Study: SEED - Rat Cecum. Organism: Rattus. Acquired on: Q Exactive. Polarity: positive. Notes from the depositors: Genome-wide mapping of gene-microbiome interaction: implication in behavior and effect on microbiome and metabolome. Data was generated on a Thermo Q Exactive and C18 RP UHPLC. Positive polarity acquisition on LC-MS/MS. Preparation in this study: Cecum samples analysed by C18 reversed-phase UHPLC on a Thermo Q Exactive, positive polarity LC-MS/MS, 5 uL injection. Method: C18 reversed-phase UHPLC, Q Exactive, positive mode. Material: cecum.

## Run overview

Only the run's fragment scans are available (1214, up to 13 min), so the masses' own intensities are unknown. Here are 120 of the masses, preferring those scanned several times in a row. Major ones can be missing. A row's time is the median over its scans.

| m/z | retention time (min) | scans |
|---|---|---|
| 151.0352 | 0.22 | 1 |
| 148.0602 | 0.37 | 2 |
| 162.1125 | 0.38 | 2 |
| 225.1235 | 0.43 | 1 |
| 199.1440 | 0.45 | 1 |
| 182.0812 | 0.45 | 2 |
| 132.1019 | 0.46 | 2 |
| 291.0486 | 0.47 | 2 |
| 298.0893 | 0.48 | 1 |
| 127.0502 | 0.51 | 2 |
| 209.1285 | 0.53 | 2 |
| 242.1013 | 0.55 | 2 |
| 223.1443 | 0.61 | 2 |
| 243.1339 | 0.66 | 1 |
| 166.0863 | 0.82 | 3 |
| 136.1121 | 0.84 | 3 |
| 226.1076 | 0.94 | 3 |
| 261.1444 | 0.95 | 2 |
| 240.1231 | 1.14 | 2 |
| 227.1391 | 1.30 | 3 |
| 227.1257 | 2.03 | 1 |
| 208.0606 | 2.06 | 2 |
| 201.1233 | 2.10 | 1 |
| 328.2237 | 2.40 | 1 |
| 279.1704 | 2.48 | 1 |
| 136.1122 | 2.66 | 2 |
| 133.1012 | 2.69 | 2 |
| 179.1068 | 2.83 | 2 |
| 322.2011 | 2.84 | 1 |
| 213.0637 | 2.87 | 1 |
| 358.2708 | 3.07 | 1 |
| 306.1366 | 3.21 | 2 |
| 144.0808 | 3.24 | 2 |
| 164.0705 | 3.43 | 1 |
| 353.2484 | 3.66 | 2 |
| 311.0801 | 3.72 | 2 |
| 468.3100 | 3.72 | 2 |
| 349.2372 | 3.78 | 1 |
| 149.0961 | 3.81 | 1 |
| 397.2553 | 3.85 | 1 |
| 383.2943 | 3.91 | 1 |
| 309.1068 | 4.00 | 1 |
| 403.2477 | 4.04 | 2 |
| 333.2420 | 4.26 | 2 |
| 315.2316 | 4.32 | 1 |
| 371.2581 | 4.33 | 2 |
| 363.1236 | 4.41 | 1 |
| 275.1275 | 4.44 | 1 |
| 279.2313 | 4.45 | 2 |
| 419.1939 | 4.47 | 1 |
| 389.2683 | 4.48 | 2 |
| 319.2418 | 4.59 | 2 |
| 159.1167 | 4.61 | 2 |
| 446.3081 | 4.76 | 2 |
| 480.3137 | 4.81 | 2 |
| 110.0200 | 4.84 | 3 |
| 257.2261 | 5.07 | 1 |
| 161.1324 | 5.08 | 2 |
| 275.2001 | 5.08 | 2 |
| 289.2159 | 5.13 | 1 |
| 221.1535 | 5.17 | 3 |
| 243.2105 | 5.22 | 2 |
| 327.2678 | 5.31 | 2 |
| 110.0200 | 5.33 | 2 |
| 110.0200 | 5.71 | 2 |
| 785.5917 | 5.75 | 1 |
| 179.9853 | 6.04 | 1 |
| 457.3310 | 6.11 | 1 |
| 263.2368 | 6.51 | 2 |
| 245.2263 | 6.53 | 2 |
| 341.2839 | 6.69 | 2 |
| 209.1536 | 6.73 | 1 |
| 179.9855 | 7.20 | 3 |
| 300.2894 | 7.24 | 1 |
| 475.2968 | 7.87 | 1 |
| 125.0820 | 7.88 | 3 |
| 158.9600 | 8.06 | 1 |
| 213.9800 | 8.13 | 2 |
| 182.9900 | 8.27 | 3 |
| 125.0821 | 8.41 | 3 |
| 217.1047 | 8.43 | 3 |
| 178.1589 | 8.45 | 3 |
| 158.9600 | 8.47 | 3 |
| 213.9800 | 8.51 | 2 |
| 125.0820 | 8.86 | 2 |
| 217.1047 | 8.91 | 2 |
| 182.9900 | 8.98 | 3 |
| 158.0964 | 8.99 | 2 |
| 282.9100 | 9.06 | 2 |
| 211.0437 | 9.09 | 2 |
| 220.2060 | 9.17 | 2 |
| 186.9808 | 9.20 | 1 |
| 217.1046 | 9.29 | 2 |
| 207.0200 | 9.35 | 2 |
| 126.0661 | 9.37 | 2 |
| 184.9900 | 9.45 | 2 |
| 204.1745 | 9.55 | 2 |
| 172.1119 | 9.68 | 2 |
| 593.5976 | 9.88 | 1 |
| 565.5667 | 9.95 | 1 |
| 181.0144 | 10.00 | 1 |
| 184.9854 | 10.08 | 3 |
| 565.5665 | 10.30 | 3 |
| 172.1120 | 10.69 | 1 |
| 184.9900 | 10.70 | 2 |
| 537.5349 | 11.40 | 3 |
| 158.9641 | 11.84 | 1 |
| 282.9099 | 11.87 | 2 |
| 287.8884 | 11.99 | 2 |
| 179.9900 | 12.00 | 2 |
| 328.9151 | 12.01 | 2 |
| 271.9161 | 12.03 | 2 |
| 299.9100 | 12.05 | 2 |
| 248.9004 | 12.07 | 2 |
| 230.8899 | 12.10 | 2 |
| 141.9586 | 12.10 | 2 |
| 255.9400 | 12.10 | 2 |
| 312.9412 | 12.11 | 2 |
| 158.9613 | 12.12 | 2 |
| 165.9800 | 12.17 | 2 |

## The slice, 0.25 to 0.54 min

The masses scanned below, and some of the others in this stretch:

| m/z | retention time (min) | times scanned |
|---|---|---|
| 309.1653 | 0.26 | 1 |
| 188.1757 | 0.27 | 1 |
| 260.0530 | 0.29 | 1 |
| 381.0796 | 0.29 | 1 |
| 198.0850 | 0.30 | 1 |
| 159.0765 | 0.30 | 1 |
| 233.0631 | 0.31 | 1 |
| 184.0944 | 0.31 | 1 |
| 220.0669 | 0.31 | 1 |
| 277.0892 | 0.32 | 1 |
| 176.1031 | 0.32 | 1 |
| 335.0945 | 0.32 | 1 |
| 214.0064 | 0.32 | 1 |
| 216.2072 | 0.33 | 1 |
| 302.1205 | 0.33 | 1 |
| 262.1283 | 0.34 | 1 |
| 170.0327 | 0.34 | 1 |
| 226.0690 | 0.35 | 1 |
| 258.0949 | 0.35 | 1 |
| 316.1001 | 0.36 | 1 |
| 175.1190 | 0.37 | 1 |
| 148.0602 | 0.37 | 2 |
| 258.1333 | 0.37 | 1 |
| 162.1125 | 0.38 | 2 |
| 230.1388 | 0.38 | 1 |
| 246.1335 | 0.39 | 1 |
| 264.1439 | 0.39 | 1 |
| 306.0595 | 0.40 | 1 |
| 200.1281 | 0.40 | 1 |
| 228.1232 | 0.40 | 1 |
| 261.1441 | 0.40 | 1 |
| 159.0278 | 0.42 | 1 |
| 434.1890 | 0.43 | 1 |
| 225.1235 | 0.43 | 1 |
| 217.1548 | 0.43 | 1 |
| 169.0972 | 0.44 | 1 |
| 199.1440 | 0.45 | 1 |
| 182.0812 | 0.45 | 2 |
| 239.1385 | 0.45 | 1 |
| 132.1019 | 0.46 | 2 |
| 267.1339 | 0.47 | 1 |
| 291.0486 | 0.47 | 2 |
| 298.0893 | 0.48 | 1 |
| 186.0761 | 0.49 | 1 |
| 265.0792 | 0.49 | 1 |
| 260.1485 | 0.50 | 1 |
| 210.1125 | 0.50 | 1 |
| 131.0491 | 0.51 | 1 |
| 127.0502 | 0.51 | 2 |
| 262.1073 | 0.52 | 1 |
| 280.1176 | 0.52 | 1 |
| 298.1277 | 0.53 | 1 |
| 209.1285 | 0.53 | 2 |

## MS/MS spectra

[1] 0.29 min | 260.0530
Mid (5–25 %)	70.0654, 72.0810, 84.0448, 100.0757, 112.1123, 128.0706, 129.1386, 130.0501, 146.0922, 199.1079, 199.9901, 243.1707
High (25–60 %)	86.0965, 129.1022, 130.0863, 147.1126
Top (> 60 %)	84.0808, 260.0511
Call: By mass alone: 130.0501 C5H8NO3+, 100.0757 C5H10NO+, 84.0448 C4H6NO+, 72.0810 C4H10N+, 70.0654 C4H8N+. Possible markers: 84.0448 (glutamate or glutamine fragment), 70.0654 (proline immonium).

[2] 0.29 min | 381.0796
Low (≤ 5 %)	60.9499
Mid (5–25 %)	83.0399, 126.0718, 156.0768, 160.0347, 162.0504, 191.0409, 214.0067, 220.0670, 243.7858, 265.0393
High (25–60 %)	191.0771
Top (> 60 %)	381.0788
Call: Reads as inorganic or metal-containing ion. This scan alone may not settle the call.

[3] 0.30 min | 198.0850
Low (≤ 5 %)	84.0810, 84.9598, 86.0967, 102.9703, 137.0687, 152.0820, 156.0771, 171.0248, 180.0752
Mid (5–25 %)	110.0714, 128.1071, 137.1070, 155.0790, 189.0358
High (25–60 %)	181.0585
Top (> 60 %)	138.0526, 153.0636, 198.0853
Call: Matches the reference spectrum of Citrulline. Formula C6H13N3O3, ion [M+Na]+, structure NC(=O)NCCCC(N)C(=O)O.
Peaks: 198.0853: C6H13N3NaO3+ (precursor); 181.0585: C6H10N2NaO3+; 180.0752: C6H11N3NaO2+; 155.0790: C5H12N2NaO2+; 153.0636: C5H10N2NaO2+; 138.0526: C5H9NNaO2+; 137.0687: C5H10N2NaO+

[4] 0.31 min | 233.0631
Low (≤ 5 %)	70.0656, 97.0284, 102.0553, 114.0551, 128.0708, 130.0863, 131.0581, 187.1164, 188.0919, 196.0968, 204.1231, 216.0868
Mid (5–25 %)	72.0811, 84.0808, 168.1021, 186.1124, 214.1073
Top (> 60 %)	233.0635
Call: By mass alone: 128.0708 C6H10NO2+, 114.0551 C5H8NO2+, 102.0553 C4H8NO2+, 97.0284 C5H5O2+, 70.0656 C4H8N+. Possible markers: 70.0656 (proline immonium).

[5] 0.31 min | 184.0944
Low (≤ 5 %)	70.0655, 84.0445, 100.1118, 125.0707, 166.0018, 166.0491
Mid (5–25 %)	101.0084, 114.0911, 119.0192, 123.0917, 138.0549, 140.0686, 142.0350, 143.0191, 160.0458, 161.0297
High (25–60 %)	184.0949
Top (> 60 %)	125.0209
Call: [M+Na]+ of C7H15NO3; best candidate, uncertain: Carnitine, C[N+](C)(C)CC(O)CC(=O)O.
Chance of each structure for C7H16NO3 [M+Na]+: Carnitine, C[N+](C)(C)CC(O)CC(=O)O, p=66%; other, p=34%
Peaks: 184.0949: C7H15NNaO3+ (precursor); 140.0686: C5H11NNaO2+; 125.0209: C4H6NaO3+; 114.0911: C6H12NO+

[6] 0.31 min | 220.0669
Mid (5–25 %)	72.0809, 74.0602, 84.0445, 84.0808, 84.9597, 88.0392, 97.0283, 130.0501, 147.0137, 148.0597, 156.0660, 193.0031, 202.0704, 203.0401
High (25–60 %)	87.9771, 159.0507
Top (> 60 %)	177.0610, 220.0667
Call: Appears at about the same time as scan 3, and together they fit one molecule, C6H13N3O3, as [M+Na]+ there and [M+2Na-H]+ here. Going by this scan only: Neutral losses: NH3 to 203.0401, HNCO to 177.0610.

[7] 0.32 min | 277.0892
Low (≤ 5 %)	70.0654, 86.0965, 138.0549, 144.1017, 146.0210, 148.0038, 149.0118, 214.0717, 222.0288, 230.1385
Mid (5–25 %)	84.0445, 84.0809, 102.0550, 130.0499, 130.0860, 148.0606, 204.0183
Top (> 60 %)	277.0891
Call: By mass alone: 148.0606 C5H10NO4+, 138.0549 C7H8NO2+, 130.0860 C6H12NO2+, 130.0499 C5H8NO3+, 102.0550 C4H8NO2+, 86.0965 C5H12N+, 84.0809 C5H10N+, 84.0445 C4H6NO+, 70.0654 C4H8N+. Possible markers: 84.0809 (lysine or pipecolate immonium), 84.0445 (glutamate or glutamine fragment).

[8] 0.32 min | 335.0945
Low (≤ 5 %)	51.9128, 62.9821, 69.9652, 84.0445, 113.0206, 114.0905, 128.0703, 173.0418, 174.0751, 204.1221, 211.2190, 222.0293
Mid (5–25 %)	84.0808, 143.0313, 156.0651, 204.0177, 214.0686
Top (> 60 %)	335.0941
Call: Neutral losses: C6H10O5 to 173.0418. By mass alone: 128.0703 C6H10NO2+, 84.0808 C5H10N+, 84.0445 C4H6NO+. Possible markers: 84.0808 (lysine or pipecolate immonium), 84.0445 (glutamate or glutamine fragment).

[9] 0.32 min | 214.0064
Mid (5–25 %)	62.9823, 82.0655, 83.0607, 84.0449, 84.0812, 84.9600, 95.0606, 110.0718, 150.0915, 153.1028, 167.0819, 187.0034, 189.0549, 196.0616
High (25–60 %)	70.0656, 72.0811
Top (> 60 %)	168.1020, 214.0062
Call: No annotation.

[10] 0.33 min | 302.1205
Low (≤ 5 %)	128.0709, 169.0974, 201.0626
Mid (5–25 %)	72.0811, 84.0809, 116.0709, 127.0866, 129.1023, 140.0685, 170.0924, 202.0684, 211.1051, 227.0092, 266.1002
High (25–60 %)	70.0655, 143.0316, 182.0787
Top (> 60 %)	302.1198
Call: C11H21NNaO7+; most likely C11H21NO7 as [M+Na]+. No structure assigned.
Peaks: 302.1198: C11H21NNaO7+ (precursor); 202.0684: C6H13NNaO5+; 182.0787: C7H13NNaO3+; 143.0316: C4H8NaO4+; 140.0685: C5H11NNaO2+; 128.0709: C6H10NO2+; 116.0709: C5H10NO2+; 84.0809: C5H10N+; 72.0811: C4H10N+; 70.0655: C4H8N+

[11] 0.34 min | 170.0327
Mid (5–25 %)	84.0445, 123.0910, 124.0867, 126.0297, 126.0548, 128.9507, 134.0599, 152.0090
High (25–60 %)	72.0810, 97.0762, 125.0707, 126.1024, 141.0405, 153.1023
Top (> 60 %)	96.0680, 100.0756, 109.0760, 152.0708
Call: Ion formula probably C4H9KN3O2+. Another ion of the same compound would help confirm this. Some main peaks are unassigned, so the spectrum may be mixed.

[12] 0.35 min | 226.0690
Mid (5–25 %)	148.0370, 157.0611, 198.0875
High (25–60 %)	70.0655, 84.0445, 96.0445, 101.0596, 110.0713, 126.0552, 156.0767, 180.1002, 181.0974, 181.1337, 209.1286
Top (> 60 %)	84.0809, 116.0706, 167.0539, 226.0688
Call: The ion is C8H13NNaO5+. Another ion of the same compound would help confirm this.
Peaks: 226.0688: C8H13NNaO5+ (precursor); 148.0370: C6H7NNaO2+; 126.0552: C6H8NO2+; 116.0706: C5H10NO2+; 101.0596: C5H9O2+; 96.0445: C5H6NO+; 84.0809: C5H10N+; 84.0445: C4H6NO+; 70.0655: C4H8N+

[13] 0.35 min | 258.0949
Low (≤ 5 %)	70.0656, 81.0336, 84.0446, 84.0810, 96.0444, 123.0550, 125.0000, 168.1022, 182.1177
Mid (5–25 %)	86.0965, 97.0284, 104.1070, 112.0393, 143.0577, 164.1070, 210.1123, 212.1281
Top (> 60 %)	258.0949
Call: [M+Na]+ of C9H17NO6; a weak lead is Methyl 2-acetamido-2-deoxy-glucopyranoside, COC1OC(CO)C(O)C(O)C1NC(C)=O or something close to it. Another ion of the same compound would help confirm this.
Peaks: 258.0949: C9H17NNaO6+ (precursor); 112.0393: C5H6NO2+; 104.1070: C5H14NO+; 97.0284: C5H5O2+; 96.0444: C5H6NO+; 86.0965: C5H12N+; 84.0810: C5H10N+; 84.0446: C4H6NO+; 81.0336: C5H5O+; 70.0656: C4H8N+

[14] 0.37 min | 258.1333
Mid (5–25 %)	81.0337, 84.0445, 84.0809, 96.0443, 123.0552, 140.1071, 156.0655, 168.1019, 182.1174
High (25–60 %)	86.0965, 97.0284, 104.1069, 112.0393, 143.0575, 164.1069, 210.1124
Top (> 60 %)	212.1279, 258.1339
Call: The ion is C12H20NO5+.
Peaks: 258.1339: C12H20NO5+ (precursor); 212.1279: C11H18NO3+; 210.1124: C11H16NO3+; 182.1174: C10H16NO2+; 168.1019: C9H14NO2+; 164.1069: C10H14NO+; 156.0655: C7H10NO3+; 140.1071: C8H14NO+; 112.0393: C5H6NO2+; 104.1069: C5H14NO+; 97.0284: C5H5O2+; 96.0443: C5H6NO+; 86.0965: C5H12N+; 84.0809: C5H10N+; 84.0445: C4H6NO+; 81.0337: C5H5O+

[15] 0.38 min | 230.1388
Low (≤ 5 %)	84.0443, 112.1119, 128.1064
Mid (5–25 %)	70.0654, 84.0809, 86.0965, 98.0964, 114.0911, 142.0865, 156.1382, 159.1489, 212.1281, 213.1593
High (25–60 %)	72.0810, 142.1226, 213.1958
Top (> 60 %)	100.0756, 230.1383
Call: The ion is C11H20NO4+.
Peaks: 230.1383: C11H20NO4+ (precursor); 212.1281: C11H18NO3+; 156.1382: C9H18NO+; 142.1226: C8H16NO+; 142.0865: C7H12NO2+; 128.1064: C7H14NO+; 114.0911: C6H12NO+; 112.1119: C7H14N+; 100.0756: C5H10NO+; 98.0964: C6H12N+; 86.0965: C5H12N+; 84.0809: C5H10N+; 84.0443: C4H6NO+; 72.0810: C4H10N+; 70.0654: C4H8N+

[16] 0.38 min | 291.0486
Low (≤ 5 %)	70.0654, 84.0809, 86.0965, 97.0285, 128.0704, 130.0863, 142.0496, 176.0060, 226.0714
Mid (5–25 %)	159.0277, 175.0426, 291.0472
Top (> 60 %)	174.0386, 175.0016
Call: Tentative formulas, best first: C8H12N4O6P+, score 0.24.

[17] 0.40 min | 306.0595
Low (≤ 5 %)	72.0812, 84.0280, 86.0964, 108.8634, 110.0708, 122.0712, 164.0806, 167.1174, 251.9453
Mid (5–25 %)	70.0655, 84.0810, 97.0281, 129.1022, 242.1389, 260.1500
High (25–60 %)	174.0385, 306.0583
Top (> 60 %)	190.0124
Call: Ion formula probably C10H13KN5O4+. Another ion of the same compound would help confirm this.
Peaks: 306.0583: C10H13KN5O4+ (precursor); 190.0124: C5H5KN5O+; 122.0712: C6H8N3+; 110.0708: C5H8N3+; 97.0281: C5H5O2+; 84.0810: C5H10N+; 70.0655: C4H8N+

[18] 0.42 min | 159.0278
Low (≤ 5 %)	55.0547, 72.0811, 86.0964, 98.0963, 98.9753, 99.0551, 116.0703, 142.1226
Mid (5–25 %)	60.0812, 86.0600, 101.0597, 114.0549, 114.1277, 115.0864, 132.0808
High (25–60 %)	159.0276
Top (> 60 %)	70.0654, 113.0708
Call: The ion is C5H4N4NaO+. May be an in-source fragment. Some main peaks are unassigned, so the spectrum may be mixed.

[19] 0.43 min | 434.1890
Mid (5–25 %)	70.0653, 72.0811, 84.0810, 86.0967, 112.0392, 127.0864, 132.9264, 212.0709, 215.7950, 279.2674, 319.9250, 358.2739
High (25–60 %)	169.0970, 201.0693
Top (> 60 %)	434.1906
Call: Ion formula probably C17H32N5O4S2+.
Peaks: 434.1906: C17H32N5O4S2+ (precursor); 169.0970: C8H13N2O2+; 127.0864: C6H11N2O+; 112.0392: C5H6NO2+; 86.0967: C5H12N+; 84.0810: C5H10N+; 72.0811: C4H10N+; 70.0653: C4H8N+

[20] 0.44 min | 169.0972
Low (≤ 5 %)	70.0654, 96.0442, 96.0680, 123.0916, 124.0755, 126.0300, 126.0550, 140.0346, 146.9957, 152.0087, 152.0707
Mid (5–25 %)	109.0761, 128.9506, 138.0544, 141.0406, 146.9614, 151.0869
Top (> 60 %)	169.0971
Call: Ion formula probably C8H13N2O2+.
Peaks: 169.0971: C8H13N2O2+ (precursor); 152.0707: C8H10NO2+; 151.0869: C8H11N2O+; 138.0544: C7H8NO2+; 126.0550: C6H8NO2+; 124.0755: C7H10NO+; 123.0916: C7H11N2+; 109.0761: C6H9N2+; 96.0442: C5H6NO+; 70.0654: C4H8N+

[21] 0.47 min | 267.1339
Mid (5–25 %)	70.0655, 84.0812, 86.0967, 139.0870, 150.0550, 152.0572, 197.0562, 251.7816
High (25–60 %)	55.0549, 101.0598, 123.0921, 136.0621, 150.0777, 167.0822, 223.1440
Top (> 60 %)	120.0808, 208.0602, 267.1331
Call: Ion formula probably C13H19N2O4+. Another ion of the same compound would help confirm this.
Peaks: 267.1331: C13H19N2O4+ (precursor); 223.1440: C12H19N2O2+; 208.0602: C10H10NO4+; 197.0562: C8H9N2O4+; 167.0822: C8H11N2O2+; 152.0572: C7H8N2O2+•; 150.0777: C8H10N2O+•; 150.0550: C8H8NO2+; 139.0870: C7H11N2O+; 136.0621: C7H8N2O+•; 123.0921: C7H11N2+; 120.0808: C8H10N+; 101.0598: C5H9O2+; 86.0967: C5H12N+; 84.0812: C5H10N+; 70.0655: C4H8N+; 55.0549: C4H7+

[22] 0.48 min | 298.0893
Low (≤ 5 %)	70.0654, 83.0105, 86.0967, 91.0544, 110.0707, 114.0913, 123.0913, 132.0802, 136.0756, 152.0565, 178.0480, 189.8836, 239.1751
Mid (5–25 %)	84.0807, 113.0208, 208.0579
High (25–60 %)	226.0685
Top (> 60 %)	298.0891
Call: C11H17NNaO7+; most likely C11H17NO7 as [M+Na]+. No structure assigned.
Chance of each structure for C11H17NO7 [M+Na]+: CC(O)=NC1C2OCC(O2)C(O)C1OC(C)C(=O)O, p=48%; CC(=O)NC1C2COC(O2)C(O)C1OC(C)C(=O)O, p=5%; other, p=47%
Peaks: 298.0891: C11H17NNaO7+ (precursor); 226.0685: C8H13NNaO5+; 208.0579: C8H11NNaO4+; 178.0480: C7H9NNaO3+; 136.0756: C8H10NO+; 132.0802: C9H10N+; 114.0913: C6H12NO+; 113.0208: C3H6NaO3+; 91.0544: C7H7+; 86.0967: C5H12N+; 84.0807: C5H10N+; 83.0105: C2H4NaO2+; 70.0654: C4H8N+

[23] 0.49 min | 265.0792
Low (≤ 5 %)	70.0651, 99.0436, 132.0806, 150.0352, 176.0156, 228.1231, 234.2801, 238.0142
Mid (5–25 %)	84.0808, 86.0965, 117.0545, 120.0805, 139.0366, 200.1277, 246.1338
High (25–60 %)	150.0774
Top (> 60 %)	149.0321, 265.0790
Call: Likely Thymidine, Cc1cn(C2CC(O)C(CO)O2)c(=O)[nH]c1=O (C10H14N2O5, [M+Na]+). Class: Pyrimidine nucleosides.
Chance of each structure for C10H14N2O5 [M+Na]+: Thymidine, Cc1cn(C2CC(O)C(CO)O2)c(=O)[nH]c1=O, p=79%; other, p=21%
Peaks: 265.0790: C10H14N2NaO5+ (precursor); 149.0321: C5H6N2NaO2+; 139.0366: C5H8NaO3+; 120.0805: C8H10N+; 117.0545: C5H9O3+; 86.0965: C5H12N+; 84.0808: C5H10N+

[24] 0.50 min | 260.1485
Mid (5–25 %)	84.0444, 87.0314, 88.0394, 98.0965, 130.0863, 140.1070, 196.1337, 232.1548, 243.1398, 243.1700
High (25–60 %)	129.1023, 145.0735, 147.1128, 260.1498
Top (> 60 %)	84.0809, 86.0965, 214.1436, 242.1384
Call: The ion is C12H22NO5+. Class: Carboxylic acids and derivatives.
Peaks: 260.1498: C12H22NO5+ (precursor); 242.1384: C12H20NO4+; 232.1548: C11H22NO4+; 214.1436: C11H20NO3+; 196.1337: C11H18NO2+; 140.1070: C8H14NO+; 130.0863: C6H12NO2+; 98.0965: C6H12N+; 88.0394: C3H6NO2+; 86.0965: C5H12N+; 84.0809: C5H10N+; 84.0444: C4H6NO+

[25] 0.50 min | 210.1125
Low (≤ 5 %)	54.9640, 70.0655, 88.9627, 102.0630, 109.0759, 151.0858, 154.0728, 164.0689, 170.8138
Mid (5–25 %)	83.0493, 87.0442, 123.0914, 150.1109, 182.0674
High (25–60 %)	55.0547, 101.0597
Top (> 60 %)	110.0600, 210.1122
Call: C11H16NO3+; most likely C11H15NO3 as [M+H]+. No structure assigned.
Peaks: 210.1122: C11H16NO3+ (precursor); 110.0600: C6H8NO+; 101.0597: C5H9O2+; 87.0442: C4H7O2+; 83.0493: C5H7O+; 55.0547: C4H7+

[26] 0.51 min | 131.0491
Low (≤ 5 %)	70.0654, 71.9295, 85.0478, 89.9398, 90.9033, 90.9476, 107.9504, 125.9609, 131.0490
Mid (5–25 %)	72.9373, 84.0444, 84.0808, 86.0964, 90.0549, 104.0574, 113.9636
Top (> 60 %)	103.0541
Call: Neutral losses: CO to 103.0541. By mass alone: 103.0541 C8H7+, 84.0808 C5H10N+.

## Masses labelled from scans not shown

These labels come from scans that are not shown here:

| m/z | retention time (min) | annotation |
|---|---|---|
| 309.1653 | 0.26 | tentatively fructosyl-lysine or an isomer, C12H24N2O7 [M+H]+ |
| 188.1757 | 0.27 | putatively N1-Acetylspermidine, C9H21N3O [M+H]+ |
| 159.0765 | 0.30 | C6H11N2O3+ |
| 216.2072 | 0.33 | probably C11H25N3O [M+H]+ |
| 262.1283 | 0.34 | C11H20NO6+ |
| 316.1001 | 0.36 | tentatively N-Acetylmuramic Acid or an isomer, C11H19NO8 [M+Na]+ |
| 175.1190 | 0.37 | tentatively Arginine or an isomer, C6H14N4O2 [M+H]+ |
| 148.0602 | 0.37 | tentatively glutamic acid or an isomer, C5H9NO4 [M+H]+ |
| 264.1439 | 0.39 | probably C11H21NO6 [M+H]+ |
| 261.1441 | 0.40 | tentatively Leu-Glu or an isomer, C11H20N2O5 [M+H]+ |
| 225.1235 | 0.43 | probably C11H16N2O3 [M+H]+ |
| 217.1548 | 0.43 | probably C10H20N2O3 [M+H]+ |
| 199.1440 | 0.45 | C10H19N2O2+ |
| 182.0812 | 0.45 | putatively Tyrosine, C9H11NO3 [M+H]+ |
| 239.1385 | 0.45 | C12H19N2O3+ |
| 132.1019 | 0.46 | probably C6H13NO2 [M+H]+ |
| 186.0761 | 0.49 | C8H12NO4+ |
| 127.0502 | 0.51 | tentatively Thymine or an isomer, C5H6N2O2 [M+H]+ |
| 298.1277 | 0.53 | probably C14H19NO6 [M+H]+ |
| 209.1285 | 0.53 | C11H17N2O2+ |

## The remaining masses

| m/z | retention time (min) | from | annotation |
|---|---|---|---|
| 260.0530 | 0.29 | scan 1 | unlabelled |
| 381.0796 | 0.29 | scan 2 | probably an inorganic or metal-containing ion |
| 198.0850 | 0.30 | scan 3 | putatively Citrulline, C6H13N3O3 [M+Na]+ |
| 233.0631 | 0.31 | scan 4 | unlabelled |
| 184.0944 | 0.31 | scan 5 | tentatively Carnitine, C7H15NO3 [M+Na]+ |
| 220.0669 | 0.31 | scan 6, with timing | probably [M+2Na-H]+ of the molecule that gives 198.0850 (putatively Citrulline) |
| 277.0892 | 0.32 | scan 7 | unlabelled |
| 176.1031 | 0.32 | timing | probably [M+H]+ of the molecule that gives 198.0850 (putatively Citrulline) |
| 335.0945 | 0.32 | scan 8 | unlabelled |
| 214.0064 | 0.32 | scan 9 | unlabelled |
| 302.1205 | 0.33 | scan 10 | probably C11H21NO7 [M+Na]+ |
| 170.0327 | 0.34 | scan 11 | tentatively C4H9KN3O2+ (the spectrum may be mixed) |
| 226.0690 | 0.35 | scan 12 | probably C8H13NNaO5+ |
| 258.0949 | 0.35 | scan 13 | tentatively Methyl 2-acetamido-2-deoxy-glucopyranoside or an isomer, C9H17NO6 [M+Na]+ |
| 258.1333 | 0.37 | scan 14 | C12H20NO5+ |
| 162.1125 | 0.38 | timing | probably [M+H]+ of the molecule that gives 184.0944 (tentatively Carnitine) |
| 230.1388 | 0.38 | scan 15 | C11H20NO4+ |
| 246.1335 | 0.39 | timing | probably [M+H-H2O]+ of the molecule that gives 264.1439 (C11H21NO6) |
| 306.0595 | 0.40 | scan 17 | tentatively C10H13KN5O4+ |
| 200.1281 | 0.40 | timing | probably [M+H-NH3]+ of the molecule that gives 217.1548 (C10H20N2O3) |
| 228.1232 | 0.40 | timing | probably [M+H-2H2O]+ of the molecule that gives 264.1439 (C11H21NO6) |
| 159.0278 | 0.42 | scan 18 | probably C5H4N4NaO+ (the spectrum may be mixed) |
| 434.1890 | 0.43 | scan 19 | tentatively C17H32N5O4S2+ |
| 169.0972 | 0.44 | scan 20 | tentatively C8H13N2O2+ |
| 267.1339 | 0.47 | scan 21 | tentatively C13H19N2O4+ |
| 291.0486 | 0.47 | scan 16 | unlabelled |
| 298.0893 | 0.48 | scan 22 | probably C11H17NO7 [M+Na]+ |
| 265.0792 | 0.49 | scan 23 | likely Thymidine, C10H14N2O5 [M+Na]+ |
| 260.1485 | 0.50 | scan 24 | C12H22NO5+ |
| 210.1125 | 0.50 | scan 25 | probably C11H15NO3 [M+H]+ |
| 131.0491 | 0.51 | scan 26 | unlabelled |
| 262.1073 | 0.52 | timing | probably [M+H-2H2O]+ of the molecule that gives 298.1277 (C14H19NO6) |
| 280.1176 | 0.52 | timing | probably [M+H-H2O]+ of the molecule that gives 298.1277 (C14H19NO6) |

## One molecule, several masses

- At 0.30 min, 3 masses probably come from one molecule, putatively Citrulline (C6H13N3O3): 198.0850 [M+Na]+, 176.1031 [M+H]+ and 220.0669 [M+2Na-H]+.
- At 0.31 min, 2 masses probably come from one molecule, tentatively Carnitine (C7H15NO3): 184.0944 [M+Na]+ and 162.1125 [M+H]+.
- At 0.39 min, 3 masses probably come from one molecule, C11H21NO6: 264.1439 [M+H]+, 246.1335 [M+H-H2O]+ and 228.1232 [M+H-2H2O]+.
- At 0.43 min, 2 masses probably come from one molecule, C10H20N2O3: 217.1548 [M+H]+ and 200.1281 [M+H-NH3]+.
- At 0.53 min, 3 masses probably come from one molecule, C14H19NO6: 298.1277 [M+H]+, 280.1176 [M+H-H2O]+ and 262.1073 [M+H-2H2O]+.